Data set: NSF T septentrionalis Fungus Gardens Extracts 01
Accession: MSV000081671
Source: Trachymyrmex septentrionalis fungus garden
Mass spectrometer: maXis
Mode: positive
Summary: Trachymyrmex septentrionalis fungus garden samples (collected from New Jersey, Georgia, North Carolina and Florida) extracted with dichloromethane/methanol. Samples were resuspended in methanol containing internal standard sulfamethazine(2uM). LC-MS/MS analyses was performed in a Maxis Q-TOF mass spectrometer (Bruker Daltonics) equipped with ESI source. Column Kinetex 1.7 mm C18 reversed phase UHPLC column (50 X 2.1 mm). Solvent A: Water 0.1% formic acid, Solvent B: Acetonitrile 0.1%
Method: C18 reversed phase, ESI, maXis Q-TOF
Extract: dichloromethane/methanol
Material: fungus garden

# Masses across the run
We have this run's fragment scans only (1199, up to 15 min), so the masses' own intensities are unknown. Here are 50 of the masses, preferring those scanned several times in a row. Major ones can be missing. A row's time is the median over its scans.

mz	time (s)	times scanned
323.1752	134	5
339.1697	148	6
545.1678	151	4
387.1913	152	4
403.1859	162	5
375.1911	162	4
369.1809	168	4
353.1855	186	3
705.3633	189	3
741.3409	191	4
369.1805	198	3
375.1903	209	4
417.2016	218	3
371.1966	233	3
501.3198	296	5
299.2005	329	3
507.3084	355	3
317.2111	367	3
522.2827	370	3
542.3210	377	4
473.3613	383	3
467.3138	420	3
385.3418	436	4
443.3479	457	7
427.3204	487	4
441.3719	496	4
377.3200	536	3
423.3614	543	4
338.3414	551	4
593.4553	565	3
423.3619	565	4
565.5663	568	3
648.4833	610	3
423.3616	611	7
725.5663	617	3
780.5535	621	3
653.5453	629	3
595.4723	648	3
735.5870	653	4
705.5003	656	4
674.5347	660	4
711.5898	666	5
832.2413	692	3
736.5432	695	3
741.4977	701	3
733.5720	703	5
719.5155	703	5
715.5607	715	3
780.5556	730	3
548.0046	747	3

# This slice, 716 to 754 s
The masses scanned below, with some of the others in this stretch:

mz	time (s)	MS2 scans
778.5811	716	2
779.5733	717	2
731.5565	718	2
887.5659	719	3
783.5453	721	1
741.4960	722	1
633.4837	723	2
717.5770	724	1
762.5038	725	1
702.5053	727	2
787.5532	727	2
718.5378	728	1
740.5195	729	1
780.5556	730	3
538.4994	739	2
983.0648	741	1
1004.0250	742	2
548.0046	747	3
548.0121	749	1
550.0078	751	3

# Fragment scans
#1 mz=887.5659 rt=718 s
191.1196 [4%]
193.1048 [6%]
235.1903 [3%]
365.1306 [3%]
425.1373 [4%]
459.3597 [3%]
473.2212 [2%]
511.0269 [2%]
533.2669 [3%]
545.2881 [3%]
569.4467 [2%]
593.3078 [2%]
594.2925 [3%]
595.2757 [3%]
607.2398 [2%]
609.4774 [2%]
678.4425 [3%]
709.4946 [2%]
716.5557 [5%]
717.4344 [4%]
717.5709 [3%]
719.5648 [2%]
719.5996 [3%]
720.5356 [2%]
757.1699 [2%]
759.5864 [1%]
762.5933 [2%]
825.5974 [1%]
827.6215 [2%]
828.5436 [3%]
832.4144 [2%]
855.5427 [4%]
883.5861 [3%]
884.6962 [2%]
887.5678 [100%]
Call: Ion formula probably C55H75N4O6+. A better scan would help confirm this.
Peaks: 887.5678: precursor; 855.5427: C54H71N4O5+ (loss of CH4O); 828.5436: C54H72N2O5+•; 720.5356: C49H70NO3+ (loss of C6H5N3O3); 719.5648: C48H71N4O+ (loss of C7H4O5); 717.4344: C45H57N4O4+ (loss of C10H18O2); 678.4425: C47H56N3O+; 609.4774: C42H61N2O+; 569.4467: C39H57N2O+; 533.2669: C36H37O4+; 473.2212: C32H29N2O2+; 365.1306: C29H17+; 235.1903: C12H27O4+

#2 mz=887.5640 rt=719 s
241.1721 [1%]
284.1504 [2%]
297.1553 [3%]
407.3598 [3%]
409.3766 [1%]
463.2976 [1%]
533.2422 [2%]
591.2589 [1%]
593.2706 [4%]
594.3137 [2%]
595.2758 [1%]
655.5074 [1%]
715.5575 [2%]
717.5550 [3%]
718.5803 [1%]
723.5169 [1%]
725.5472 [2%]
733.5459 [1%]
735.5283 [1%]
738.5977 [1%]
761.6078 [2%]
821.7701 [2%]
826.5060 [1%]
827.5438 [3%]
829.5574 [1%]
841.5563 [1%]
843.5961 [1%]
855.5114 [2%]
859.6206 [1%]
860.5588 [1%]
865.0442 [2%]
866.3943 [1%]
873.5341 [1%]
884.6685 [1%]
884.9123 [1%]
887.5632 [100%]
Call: Ion formula probably C55H75N4O6+. A better scan would help confirm this.

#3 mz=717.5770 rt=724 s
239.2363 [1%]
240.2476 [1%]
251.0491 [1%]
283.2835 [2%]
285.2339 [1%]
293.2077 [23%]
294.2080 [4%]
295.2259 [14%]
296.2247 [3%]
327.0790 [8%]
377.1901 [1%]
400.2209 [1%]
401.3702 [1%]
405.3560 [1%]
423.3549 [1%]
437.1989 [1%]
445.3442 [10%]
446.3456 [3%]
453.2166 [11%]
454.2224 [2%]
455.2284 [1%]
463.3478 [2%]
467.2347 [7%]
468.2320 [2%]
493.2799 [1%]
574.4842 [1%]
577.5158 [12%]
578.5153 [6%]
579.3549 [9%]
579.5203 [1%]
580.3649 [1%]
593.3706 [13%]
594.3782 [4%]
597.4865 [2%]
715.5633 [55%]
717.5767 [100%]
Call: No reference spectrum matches. Tentative formulas, best first: C43H77N2O6+, score 0.12.

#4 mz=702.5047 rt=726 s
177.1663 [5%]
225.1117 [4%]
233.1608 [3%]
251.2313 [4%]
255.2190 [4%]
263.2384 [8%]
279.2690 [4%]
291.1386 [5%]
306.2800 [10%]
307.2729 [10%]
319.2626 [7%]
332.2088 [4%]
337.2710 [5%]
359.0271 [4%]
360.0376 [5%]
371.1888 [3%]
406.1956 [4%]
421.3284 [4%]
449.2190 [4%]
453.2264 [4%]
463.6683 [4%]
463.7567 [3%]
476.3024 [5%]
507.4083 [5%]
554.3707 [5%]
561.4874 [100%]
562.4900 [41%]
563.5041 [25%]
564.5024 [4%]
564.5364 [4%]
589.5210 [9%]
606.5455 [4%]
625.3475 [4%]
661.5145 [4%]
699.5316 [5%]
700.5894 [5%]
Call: [M+H]+ of PE 33:2, C38H72NO8P (rule-based lipid annotation).
Peaks: 564.5364: C36H70NO3+ (loss of C2H3O5P); 563.5041: C36H67O4+ (loss of C2H6NO4P); 561.4874: C36H65O4+ (loss of C2H8NO4P); 319.2626: C21H35O2+; 306.2800: C20H36NO+; 291.1386: C20H19O2+

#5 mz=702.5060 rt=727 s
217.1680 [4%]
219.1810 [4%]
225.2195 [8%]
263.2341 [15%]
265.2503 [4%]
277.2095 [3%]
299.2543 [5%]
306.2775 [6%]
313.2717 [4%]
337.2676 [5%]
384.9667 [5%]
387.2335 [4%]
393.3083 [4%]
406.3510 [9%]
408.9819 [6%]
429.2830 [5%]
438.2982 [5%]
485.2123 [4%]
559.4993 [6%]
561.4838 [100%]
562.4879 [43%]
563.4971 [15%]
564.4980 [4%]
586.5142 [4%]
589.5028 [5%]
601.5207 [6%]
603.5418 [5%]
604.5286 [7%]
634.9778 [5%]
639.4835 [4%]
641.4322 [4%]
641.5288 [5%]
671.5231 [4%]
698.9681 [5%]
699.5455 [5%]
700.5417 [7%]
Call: PE 33:2, C38H72NO8P, [M+H]+; phosphatidylethanolamine by its class-specific fragments.
Peaks: 604.5286: C38H70NO4+ (loss of H3PO4); 438.2982: C21H45NO6P+; 406.3510: C22H48NO5+; 306.2775: C20H36NO+

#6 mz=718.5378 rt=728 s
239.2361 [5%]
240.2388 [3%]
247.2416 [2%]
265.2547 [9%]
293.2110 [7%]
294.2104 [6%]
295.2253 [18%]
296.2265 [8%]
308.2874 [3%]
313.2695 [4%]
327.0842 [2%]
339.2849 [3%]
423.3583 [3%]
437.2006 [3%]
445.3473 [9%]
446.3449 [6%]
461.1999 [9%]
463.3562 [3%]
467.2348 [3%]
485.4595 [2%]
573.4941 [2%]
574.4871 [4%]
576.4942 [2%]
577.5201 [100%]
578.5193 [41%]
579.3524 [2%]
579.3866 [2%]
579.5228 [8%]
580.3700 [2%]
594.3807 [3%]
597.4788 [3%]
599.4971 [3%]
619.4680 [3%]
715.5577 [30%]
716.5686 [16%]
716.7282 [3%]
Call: [M+H]+ of PE 34:1, C39H76NO8P (rule-based lipid annotation).
Peaks: 577.5201: C37H69O4+ (loss of C2H8NO4P); 295.2253: C18H31O3+; 293.2110: C18H29O3+; 239.2361: C16H31O+

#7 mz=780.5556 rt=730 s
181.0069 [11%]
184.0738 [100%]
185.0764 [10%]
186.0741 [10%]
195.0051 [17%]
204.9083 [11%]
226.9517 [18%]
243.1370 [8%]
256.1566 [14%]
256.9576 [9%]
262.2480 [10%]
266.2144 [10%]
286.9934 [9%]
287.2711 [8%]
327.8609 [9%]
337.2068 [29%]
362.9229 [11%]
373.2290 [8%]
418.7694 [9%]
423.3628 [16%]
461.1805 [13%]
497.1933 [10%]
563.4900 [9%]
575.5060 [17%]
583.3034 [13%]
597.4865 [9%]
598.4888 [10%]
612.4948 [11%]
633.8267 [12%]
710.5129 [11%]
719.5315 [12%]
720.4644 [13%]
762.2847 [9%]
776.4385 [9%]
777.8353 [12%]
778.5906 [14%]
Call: Lipid: PC 36:5 (C44H78NO8P, [M+H]+).
Peaks: 710.5129: C40H73NO7P+ (loss of C4H6O); 612.4948: C32H71NO7P+ (loss of C12H8O); 423.3628: C30H47O+; 243.1370: C16H19O2+; 195.0051: C5H8O6P+; 184.0738: C5H15NO4P+

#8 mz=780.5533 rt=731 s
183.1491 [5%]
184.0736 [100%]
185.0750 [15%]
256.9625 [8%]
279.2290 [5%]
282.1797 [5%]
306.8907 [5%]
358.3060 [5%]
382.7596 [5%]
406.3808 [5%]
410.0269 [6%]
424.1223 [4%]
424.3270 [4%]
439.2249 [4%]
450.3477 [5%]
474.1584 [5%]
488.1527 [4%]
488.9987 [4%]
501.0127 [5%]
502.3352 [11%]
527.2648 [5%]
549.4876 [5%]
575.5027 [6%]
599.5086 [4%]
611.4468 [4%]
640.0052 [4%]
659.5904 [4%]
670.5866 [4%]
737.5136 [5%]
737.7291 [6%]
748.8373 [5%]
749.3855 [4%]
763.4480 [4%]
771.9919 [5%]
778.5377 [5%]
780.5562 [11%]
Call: Level 3: PC 36:5 | C44H78NO8P | [M+H]+.
Peaks: 780.5562: precursor; 737.5136: C42H74O8P+ (loss of C2H5N); 575.5027: C37H67O4+; 549.4876: C35H65O4+; 439.2249: C23H36O6P+; 184.0736: C5H15NO4P+

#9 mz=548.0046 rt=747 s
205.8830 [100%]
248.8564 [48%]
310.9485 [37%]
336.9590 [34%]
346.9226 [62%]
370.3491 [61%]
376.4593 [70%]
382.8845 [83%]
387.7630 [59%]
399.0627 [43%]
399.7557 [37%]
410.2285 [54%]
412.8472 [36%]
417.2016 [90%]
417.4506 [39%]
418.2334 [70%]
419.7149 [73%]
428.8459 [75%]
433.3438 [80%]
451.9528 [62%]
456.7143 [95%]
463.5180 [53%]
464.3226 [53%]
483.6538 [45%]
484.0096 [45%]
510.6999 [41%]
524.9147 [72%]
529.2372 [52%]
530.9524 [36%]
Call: Reads as inorganic or metal-containing ion.

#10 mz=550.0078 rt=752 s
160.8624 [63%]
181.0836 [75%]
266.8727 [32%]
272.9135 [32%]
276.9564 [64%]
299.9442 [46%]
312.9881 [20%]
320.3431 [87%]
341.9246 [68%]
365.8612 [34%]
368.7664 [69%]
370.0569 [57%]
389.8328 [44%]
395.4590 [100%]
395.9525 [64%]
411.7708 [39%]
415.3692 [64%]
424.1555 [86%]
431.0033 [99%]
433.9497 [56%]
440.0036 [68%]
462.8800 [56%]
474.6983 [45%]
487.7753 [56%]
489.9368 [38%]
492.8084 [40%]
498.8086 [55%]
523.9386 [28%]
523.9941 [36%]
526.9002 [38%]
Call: Reads as inorganic or metal-containing ion.

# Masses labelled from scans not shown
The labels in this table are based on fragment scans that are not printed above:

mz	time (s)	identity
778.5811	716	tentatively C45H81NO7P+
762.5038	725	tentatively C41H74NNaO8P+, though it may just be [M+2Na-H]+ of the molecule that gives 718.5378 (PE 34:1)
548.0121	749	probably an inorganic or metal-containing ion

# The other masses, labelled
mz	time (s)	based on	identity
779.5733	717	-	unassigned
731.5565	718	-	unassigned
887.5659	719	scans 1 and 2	tentatively C55H75N4O6+
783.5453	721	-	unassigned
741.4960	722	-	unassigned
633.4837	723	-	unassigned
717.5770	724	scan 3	unassigned
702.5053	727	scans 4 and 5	PE 33:2, C38H72NO8P [M+H]+
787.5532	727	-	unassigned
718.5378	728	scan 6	PE 34:1, C39H76NO8P [M+H]+
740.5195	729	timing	probably [M+Na]+ of the molecule that gives 718.5378 (PE 34:1)
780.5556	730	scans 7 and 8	PC 36:5, C44H78NO8P [M+H]+
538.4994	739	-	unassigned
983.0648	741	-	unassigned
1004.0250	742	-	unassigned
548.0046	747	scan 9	probably an inorganic or metal-containing ion
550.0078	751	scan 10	probably an inorganic or metal-containing ion

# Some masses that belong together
- At 728 s, 2 masses probably come from one molecule, PE 34:1 (C39H76NO8P): 718.5378 [M+H]+ and 740.5195 [M+Na]+.